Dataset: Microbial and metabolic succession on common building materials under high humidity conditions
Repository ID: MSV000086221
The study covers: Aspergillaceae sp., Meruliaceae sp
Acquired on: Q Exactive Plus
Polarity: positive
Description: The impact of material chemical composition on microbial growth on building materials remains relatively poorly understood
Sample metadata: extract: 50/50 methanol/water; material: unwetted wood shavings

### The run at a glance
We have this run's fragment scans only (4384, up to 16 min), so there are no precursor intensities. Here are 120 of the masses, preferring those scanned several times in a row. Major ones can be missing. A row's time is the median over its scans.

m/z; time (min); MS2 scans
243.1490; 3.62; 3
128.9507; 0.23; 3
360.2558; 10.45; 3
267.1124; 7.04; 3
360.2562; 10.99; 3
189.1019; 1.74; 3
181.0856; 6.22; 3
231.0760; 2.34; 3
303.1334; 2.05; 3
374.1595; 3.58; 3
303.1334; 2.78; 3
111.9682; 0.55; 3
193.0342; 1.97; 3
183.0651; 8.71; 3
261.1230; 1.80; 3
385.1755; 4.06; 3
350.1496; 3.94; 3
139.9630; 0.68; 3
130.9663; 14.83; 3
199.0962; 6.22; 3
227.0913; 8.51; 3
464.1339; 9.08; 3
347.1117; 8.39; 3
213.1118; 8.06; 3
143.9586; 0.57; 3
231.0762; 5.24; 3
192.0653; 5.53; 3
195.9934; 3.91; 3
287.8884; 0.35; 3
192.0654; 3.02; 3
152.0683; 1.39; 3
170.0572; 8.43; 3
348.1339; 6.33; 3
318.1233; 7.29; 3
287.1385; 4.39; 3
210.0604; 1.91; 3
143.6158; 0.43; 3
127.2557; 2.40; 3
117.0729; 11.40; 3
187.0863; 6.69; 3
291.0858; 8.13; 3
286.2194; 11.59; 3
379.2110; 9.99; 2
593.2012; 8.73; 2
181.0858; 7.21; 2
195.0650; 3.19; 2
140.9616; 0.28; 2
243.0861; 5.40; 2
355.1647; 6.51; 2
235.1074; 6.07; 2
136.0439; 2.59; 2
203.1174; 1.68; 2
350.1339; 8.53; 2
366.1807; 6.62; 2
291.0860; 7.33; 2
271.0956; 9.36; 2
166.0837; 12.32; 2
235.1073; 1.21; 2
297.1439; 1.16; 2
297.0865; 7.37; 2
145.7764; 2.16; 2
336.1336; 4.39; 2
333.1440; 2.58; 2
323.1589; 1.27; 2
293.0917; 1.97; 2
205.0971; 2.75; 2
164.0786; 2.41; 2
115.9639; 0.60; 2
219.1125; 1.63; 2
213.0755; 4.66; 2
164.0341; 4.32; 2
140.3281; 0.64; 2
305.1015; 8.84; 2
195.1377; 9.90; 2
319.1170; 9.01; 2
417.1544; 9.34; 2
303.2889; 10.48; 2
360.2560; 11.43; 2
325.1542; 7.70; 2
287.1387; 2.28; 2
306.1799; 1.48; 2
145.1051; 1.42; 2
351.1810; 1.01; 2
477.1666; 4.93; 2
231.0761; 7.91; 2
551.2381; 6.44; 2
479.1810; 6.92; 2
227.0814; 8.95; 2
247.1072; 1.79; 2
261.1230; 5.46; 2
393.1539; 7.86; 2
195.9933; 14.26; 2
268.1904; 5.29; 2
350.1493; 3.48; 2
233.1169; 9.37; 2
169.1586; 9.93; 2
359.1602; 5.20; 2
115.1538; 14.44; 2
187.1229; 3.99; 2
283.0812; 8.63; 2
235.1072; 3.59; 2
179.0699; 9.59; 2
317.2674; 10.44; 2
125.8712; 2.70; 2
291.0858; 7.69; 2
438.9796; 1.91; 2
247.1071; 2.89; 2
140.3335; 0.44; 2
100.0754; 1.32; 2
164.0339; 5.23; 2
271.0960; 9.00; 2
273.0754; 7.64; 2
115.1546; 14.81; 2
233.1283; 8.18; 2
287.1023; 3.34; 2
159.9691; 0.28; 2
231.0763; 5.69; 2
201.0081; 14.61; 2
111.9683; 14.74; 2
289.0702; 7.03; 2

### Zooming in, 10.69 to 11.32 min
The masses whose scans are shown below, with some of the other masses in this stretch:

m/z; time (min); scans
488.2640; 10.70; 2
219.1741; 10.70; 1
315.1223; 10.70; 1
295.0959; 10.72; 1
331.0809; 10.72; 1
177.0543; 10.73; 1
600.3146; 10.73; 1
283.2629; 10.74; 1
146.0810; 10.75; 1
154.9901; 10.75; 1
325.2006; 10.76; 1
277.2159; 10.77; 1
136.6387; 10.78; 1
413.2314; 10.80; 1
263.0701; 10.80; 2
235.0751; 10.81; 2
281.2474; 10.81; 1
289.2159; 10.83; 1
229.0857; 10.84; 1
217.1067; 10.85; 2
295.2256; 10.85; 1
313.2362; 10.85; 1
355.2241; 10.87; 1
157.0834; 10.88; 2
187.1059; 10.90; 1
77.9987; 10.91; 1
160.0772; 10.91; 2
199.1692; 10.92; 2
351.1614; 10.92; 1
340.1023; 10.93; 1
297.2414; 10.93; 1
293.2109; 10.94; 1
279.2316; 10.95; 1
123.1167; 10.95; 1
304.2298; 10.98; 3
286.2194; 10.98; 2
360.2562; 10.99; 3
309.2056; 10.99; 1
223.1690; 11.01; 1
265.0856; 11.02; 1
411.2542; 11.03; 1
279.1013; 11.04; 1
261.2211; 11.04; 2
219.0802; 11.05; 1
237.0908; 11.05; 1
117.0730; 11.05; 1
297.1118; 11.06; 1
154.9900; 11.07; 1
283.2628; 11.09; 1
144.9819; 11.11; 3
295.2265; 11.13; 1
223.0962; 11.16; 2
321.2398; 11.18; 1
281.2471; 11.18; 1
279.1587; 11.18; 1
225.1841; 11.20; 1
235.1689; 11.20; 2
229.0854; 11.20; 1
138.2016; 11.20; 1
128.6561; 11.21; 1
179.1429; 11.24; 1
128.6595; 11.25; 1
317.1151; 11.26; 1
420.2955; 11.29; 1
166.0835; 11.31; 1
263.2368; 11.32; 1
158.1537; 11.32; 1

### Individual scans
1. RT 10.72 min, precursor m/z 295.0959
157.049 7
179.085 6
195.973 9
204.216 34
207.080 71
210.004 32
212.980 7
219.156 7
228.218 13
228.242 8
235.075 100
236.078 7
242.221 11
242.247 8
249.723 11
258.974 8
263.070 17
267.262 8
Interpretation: C18H15O4+; most likely C18H14O4 as [M+H]+. No structure assigned.
Fragment ions: 157.049 = C7H9O4+ | 179.085 = C14H11+ | 207.080 = C15H11O+ | 235.075 = C16H11O2+ | 263.070 = C17H11O3+

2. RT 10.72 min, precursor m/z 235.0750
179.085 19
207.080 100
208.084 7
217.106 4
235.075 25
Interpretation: C16H11O2+; most likely C16H10O2 as [M+H]+. No structure assigned.
Chance of each structure for C16H10O2 [M+H]+: anthracene-9,10-dialdehyde, O=Cc1c2ccccc2c(C=O)c2ccccc12: 0.23 | 3H-phenanthro[9,10-b]furan-2-one, O=C1Cc2c(c3ccccc3c3ccccc23)O1: 0.10 | phenanthrene-3,6-dicarbaldehyde, O=Cc1ccc2ccc3ccc(C=O)cc3c2c1: 0.05 | phenanthrene-2,7-dicarbaldehyde, O=Cc1ccc2c(ccc3cc(C=O)ccc32)c1: 0.03 | not listed: 0.59
Fragment ions: 179.085 = C14H11+ | 207.080 = C15H11O+ | 235.075 = precursor

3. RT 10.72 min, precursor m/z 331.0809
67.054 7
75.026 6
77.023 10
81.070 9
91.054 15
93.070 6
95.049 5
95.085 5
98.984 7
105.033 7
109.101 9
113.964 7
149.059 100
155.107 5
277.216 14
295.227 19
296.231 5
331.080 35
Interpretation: Tentative composition C17H15O7+.
Fragment ions: 67.054 = C5H7+ | 77.023 = C2H5O3+ | 81.070 = C6H9+ | 91.054 = C7H7+ | 93.070 = C7H9+ | 95.049 = C6H7O+ | 105.033 = C7H5O+ | 149.059 = C9H9O2+ | 331.080 = precursor

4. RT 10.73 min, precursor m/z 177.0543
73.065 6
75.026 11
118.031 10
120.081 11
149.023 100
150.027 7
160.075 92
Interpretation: Precursor loses C2H4 to 149.023. No confident formula. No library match.

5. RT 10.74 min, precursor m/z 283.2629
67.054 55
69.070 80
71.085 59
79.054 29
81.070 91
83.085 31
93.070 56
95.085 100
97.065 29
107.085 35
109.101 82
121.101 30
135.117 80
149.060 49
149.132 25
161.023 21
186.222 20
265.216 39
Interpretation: C18H35O2+; most likely C18H34O2 as [M+H]+. No structure assigned. Likely class: Fatty Acyls.
Chance of each structure for C18H34O2 [M+H]+: octyl dec-9-enoate, C=CCCCCCCCC(=O)OCCCCCCCC: 0.15 | hexadec-15-enyl acetate, C=CCCCCCCCCCCCCCCOC(C)=O: 0.07 | prop-2-enyl pentadecanoate, C=CCOC(=O)CCCCCCCCCCCCCC: 0.06 | not listed: 0.72
Fragment ions: 67.054 = C5H7+ | 69.070 = C5H9+ | 71.085 = C5H11+ | 79.054 = C6H7+ | 81.070 = C6H9+ | 83.085 = C6H11+ | 93.070 = C7H9+ | 95.085 = C7H11+ | 97.065 = C6H9O+ | 107.085 = C8H11+ | 109.101 = C8H13+ | 121.101 = C9H13+ | 135.117 = C10H15+ | 149.132 = C11H17+

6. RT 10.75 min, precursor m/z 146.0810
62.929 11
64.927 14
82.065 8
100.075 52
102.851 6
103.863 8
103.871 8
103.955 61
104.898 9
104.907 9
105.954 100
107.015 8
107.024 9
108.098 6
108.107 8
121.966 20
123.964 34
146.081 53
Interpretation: Tentative composition C6H12NO3+. Some main peaks are unassigned, so the spectrum may be mixed.

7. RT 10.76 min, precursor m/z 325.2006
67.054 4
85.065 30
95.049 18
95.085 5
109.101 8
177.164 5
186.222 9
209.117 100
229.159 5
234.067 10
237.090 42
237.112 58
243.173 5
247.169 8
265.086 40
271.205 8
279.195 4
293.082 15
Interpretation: Tentative composition C18H29O5+.
Chance of each structure for C18H28O5 [M+H]+: methyl 7-[3-(oxan-2-yloxy)-5-oxocyclopenten-1-yl]heptanoate, COC(=O)CCCCCCC1=CC(OC2CCCCO2)CC1=O: 0.13 | not listed: 0.87
Fragment ions: 67.054 = C5H7+ | 85.065 = C5H9O+ | 95.049 = C6H7O+ | 95.085 = C7H11+ | 109.101 = C8H13+ | 177.164 = C13H21+ | 209.117 = C12H17O3+ | 229.159 = C16H21O+ | 237.112 = C13H17O4+ | 243.173 = C17H23O+ | 247.169 = C16H23O2+ | 279.195 = C17H27O3+

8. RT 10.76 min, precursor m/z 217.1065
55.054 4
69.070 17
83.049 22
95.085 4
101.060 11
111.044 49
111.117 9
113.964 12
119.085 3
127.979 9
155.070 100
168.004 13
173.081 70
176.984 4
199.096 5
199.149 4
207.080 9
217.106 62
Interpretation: Tentatively Lactone G (AA-DEG), O=C1CCCCC(=O)OCCOCCO1 or a related isomer (C10H16O5, [M+H]+).
Chance of each structure: Lactone G (AA-DEG), O=C1CCCCC(=O)OCCOCCO1 as [M+H]+: 0.46 | bis(2-hydroxyethyl) hexanedioate, O=C(CCCCC(=O)OCCO)OCCO as [M+H-H2O]+: 0.07 | 6-[2-(2-hydroxyethoxy)ethoxy]-6-oxohexanoic acid, O=C(O)CCCCC(=O)OCCOCCO as [M+H-H2O]+: 0.06 | not listed: 0.41
Fragment ions: 55.054 = C4H7+ | 69.070 = C5H9+ | 83.049 = C5H7O+ | 101.060 = C5H9O2+ | 111.044 = C6H7O2+ | 111.117 = C8H15+ | 155.070 = C8H11O3+ | 173.081 = C8H13O4+ | 199.096 = C10H15O4+ | 217.106 = precursor

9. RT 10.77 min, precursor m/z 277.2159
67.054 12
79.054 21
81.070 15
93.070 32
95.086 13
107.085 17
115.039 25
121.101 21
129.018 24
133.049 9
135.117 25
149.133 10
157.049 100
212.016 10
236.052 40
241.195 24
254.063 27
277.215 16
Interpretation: Composition C18H29O2+; not identified further. Some main peaks are unassigned, so the spectrum may be mixed.

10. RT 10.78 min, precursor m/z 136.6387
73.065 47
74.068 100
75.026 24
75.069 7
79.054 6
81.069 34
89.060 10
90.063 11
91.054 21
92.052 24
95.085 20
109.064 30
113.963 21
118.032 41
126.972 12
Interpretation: No confident formula. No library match.

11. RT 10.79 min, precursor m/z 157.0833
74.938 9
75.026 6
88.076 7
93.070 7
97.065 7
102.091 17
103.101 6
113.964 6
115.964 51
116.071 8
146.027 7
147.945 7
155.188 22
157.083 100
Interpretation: By mass alone: 116.071 C5H10NO2+, 88.076 C4H10NO+. No confident formula. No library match.

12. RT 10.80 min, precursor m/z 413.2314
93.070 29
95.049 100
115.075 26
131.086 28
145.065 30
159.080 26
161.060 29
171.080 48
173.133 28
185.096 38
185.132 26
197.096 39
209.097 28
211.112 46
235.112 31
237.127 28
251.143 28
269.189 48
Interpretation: Tentative composition C25H33O5+.
Fragment ions: 93.070 = C7H9+ | 95.049 = C6H7O+ | 115.075 = C6H11O2+ | 131.086 = C10H11+ | 145.065 = C10H9O+ | 159.080 = C11H11O+ | 161.060 = C10H9O2+ | 171.080 = C12H11O+ | 173.133 = C13H17+ | 185.096 = C13H13O+ | 185.132 = C14H17+ | 197.096 = C14H13O+ | 209.097 = C15H13O+ | 211.112 = C15H15O+ | 235.112 = C17H15O+ | 237.127 = C17H17O+ | 251.143 = C18H19O+ | 269.189 = C19H25O+

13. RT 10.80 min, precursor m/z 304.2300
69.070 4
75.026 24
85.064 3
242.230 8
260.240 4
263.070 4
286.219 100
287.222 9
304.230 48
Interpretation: Precursor loses H2O to 286.219. Ranked ion formulas (unconfirmed): C16H34NO2S+ 0.50. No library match.

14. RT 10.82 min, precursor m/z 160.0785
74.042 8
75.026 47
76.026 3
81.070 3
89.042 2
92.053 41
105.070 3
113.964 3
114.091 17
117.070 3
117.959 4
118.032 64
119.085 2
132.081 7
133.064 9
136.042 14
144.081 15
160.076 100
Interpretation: Precursor loses C3H6 to 118.032. Ranked ion formulas (unconfirmed): C7H14NOS+ 0.61. If C7H14NOS+: fragments: 118.032 C4H8NOS+, 114.091 C6H12NO+, 92.053 C3H10NS+, 81.070 C6H9+, 75.026 C3H7S+. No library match.

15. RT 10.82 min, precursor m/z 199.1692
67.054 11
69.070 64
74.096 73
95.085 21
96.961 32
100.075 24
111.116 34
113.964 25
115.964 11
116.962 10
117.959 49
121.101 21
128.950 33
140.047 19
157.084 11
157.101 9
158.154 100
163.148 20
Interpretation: C12H23O2+; most likely C12H22O2 as [M+H]+. No structure assigned. Some main peaks are unassigned, so the spectrum may be mixed.

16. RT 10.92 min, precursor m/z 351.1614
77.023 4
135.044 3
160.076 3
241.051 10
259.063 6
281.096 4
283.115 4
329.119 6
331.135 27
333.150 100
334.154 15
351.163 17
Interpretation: Precursor loses H2O to 333.150. No confident formula. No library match.

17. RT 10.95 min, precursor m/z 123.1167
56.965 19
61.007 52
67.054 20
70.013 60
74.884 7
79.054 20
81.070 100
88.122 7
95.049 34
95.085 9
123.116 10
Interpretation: Composition C9H15+; not identified further. This scan alone may not settle the call.

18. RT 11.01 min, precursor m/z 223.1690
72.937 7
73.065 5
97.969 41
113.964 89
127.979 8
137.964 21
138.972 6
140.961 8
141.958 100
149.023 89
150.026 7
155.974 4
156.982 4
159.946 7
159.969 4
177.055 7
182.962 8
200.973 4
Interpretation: Tentative composition C14H23O2+. The call may need more than this one scan. Some main peaks are unassigned, so the spectrum may be mixed.

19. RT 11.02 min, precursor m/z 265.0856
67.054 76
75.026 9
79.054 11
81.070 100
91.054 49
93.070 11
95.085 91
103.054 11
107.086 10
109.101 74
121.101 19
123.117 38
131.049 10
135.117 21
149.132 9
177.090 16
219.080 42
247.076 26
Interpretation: Tentative composition C17H13O3+.

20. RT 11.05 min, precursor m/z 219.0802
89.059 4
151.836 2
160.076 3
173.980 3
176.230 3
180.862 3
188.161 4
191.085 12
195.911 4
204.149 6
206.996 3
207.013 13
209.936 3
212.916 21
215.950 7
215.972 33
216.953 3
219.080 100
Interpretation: Composition C16H11O+; not identified further. This ion alone may not settle the call.

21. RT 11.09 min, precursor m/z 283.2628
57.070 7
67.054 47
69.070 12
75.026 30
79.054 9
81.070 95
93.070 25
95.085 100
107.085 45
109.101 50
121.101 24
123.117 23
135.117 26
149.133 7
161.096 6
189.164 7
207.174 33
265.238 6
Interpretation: C18H35O2+; most likely C18H34O2 as [M+H]+. No structure assigned.
Fragment ions: 57.070 = C4H9+ | 67.054 = C5H7+ | 69.070 = C5H9+ | 79.054 = C6H7+ | 81.070 = C6H9+ | 93.070 = C7H9+ | 95.085 = C7H11+ | 107.085 = C8H11+ | 109.101 = C8H13+ | 121.101 = C9H13+ | 123.117 = C9H15+ | 135.117 = C10H15+ | 149.133 = C11H17+

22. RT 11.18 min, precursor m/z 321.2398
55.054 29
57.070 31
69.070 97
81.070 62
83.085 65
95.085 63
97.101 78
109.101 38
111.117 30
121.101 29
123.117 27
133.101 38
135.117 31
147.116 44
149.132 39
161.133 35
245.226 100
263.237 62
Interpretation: Tentative composition C18H34NaO3+. This ion alone may not settle the call.
Fragment ions: 55.054 = C4H7+ | 57.070 = C4H9+ | 69.070 = C5H9+ | 81.070 = C6H9+ | 83.085 = C6H11+ | 95.085 = C7H11+ | 97.101 = C7H13+ | 109.101 = C8H13+ | 111.117 = C8H15+ | 121.101 = C9H13+ | 123.117 = C9H15+ | 133.101 = C10H13+ | 135.117 = C10H15+ | 147.116 = C11H15+ | 149.132 = C11H17+ | 161.133 = C12H17+ | 245.226 = C18H29+ | 263.237 = C18H31O+

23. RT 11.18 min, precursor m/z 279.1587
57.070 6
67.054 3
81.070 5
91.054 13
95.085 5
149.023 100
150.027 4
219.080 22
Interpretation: Tentatively Dibutyl phthalate, CCCCOC(=O)c1ccccc1C(=O)OCCCC or a related isomer (C16H22O4, [M+H]+). Likely class: Benzene and substituted derivatives.
Fragment ions: 57.070 = C4H9+ | 81.070 = C6H9+ | 91.054 = C7H7+ | 95.085 = C7H11+ | 149.023 = C8H5O3+

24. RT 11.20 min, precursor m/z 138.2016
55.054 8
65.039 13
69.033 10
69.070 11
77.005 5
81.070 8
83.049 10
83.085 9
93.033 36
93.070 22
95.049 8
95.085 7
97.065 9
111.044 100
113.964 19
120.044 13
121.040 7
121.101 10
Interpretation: No confident formula. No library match.

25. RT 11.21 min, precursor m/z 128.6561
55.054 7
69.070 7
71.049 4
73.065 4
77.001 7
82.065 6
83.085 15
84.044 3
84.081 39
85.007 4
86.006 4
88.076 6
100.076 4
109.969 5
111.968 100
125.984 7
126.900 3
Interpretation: No confident formula. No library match.

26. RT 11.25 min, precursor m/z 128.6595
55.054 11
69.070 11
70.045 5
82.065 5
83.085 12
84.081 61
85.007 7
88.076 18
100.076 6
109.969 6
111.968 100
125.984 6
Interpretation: No confident formula. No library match.

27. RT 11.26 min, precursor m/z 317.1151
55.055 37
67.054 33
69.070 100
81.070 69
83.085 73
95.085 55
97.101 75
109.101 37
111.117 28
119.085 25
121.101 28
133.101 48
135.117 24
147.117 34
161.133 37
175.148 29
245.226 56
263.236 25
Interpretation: Tentative composition C16H22KO4+.
Fragment ions: 55.055 = C4H7+ | 67.054 = C5H7+ | 69.070 = C5H9+ | 81.070 = C6H9+ | 83.085 = C6H11+ | 95.085 = C7H11+ | 97.101 = C7H13+ | 109.101 = C8H13+ | 111.117 = C8H15+ | 119.085 = C9H11+ | 121.101 = C9H13+ | 133.101 = C10H13+ | 135.117 = C10H15+ | 147.117 = C11H15+ | 161.133 = C12H17+ | 175.148 = C13H19+

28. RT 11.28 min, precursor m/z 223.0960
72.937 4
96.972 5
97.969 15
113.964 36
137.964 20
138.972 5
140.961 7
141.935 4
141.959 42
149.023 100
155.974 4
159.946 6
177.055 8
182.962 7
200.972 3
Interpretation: Tentatively Diethyl phthalate, CCOC(=O)c1ccccc1C(=O)OCC (C12H14O4, [M+H]+). Some main peaks are unassigned, so the spectrum may be mixed.

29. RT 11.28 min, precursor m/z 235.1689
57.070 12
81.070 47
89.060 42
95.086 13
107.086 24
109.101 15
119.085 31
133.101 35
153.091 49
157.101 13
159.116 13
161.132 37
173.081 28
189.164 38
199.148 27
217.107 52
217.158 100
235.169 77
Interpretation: [M+H]+ of C15H22O2, probably Valerenic acid, CC(=CC1CCC(C)C2CCC(C)=C12)C(=O)O.
Chance of each structure for C15H22O2 [M+H]+: Valerenic acid, CC(=CC1CCC(C)C2CCC(C)=C12)C(=O)O: 0.79 | Dihydroisoalantolactone, C=C1CCCC2(C)CC3OC(=O)C(C)C3CC12: 0.06 | Artemisinic acid, C=C(C(=O)O)C1CCC(C)C2CCC(C)=CC12: 0.04 | not listed: 0.11
Fragment ions: 57.070 = C4H9+ | 81.070 = C6H9+ | 95.086 = C7H11+ | 107.086 = C8H11+ | 109.101 = C8H13+ | 119.085 = C9H11+ | 133.101 = C10H13+ | 153.091 = C9H13O2+ | 157.101 = C12H13+ | 159.116 = C12H15+ | 161.132 = C12H17+ | 189.164 = C14H21+ | 199.148 = C15H19+ | 217.158 = C15H21O+ | 235.169 = precursor

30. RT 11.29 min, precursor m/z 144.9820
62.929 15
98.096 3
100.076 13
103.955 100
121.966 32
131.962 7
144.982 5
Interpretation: Likely inorganic or metal-containing ion.

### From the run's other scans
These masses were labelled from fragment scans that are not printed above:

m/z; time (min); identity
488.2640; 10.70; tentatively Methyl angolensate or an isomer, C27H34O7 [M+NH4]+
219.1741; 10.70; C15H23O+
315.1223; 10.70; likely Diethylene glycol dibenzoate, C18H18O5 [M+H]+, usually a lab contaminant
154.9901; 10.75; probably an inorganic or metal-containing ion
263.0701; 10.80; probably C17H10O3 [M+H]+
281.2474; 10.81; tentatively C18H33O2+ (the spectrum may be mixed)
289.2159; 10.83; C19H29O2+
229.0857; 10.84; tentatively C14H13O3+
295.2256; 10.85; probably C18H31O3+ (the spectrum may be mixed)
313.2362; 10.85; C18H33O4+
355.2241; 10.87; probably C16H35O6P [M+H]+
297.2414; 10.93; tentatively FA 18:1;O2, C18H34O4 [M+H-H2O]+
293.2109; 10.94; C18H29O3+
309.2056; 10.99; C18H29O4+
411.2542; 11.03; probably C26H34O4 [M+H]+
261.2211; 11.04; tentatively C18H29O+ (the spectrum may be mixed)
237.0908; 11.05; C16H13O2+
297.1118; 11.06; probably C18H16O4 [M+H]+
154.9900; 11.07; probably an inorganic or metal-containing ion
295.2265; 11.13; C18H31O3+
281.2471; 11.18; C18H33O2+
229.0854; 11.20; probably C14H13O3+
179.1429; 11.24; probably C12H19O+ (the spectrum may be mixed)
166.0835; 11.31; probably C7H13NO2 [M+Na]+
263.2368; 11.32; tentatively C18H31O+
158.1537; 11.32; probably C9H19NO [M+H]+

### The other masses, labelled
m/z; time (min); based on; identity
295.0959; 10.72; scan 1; probably C18H14O4 [M+H]+
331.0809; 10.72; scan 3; tentatively C17H15O7+
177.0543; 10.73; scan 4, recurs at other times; unknown (perhaps background, or a peak's tail)
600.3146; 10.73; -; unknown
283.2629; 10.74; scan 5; probably C18H34O2 [M+H]+
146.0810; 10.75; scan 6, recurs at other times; tentatively C6H12NO3+ (the spectrum may be mixed) (perhaps background, or a peak's tail)
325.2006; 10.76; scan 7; tentatively C18H29O5+
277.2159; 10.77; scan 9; probably C18H29O2+ (the spectrum may be mixed)
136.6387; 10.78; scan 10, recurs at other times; unknown (perhaps background, or a peak's tail)
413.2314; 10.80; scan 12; tentatively C25H33O5+
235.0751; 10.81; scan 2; probably C16H10O2 [M+H]+
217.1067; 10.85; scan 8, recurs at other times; tentatively Lactone G (AA-DEG) or an isomer, C10H16O5 [M+H]+, usually a lab contaminant (perhaps background, or a peak's tail)
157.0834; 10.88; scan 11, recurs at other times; unknown (perhaps background, or a peak's tail)
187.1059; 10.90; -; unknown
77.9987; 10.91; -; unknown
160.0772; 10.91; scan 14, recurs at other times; unknown (perhaps background, or a peak's tail)
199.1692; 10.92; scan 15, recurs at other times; probably C12H22O2 [M+H]+ (the spectrum may be mixed) (perhaps background, or a peak's tail)
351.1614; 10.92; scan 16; unknown
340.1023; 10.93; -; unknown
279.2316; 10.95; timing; probably [M+H-2H2O]+ of the molecule that gives 297.2414 (tentatively FA 18:1;O2)
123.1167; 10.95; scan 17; probably C9H15+
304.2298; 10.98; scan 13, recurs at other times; unknown (perhaps background, or a peak's tail)
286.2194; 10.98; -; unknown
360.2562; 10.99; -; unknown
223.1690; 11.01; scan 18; tentatively C14H23O2+ (the spectrum may be mixed)
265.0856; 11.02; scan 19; tentatively C17H13O3+
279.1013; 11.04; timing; probably [M+H-H2O]+ of the molecule that gives 297.1118 (C18H16O4)
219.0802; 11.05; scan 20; probably C16H11O+
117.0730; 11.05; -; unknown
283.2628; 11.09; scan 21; probably C18H34O2 [M+H]+
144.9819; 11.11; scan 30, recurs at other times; probably an inorganic or metal-containing ion (perhaps background, or a peak's tail)
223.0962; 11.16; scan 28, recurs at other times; tentatively Diethyl phthalate, C12H14O4 [M+H]+ (the spectrum may be mixed), usually a lab contaminant (perhaps background, or a peak's tail)
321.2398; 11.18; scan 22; tentatively C18H34NaO3+
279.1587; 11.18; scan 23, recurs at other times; tentatively Dibutyl phthalate or an isomer, C16H22O4 [M+H]+, usually a lab contaminant (perhaps background, or a peak's tail)
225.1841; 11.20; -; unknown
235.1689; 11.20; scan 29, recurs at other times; likely Valerenic acid, C15H22O2 [M+H]+ (perhaps background, or a peak's tail)
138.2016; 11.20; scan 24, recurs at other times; unknown (perhaps background, or a peak's tail)
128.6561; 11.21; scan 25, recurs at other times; unknown (perhaps background, or a peak's tail)
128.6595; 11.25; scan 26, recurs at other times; unknown (perhaps background, or a peak's tail)
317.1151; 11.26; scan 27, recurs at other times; tentatively C16H22KO4+ (perhaps background, or a peak's tail)
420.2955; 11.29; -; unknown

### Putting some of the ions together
- At 10.93 min, 2 masses probably come from one molecule, tentatively FA 18:1;O2 (C18H34O4): 297.2414 [M+H-H2O]+ and 279.2316 [M+H-2H2O]+.
- At 11.06 min, 2 masses probably come from one molecule, C18H16O4: 297.1118 [M+H]+ and 279.1013 [M+H-H2O]+.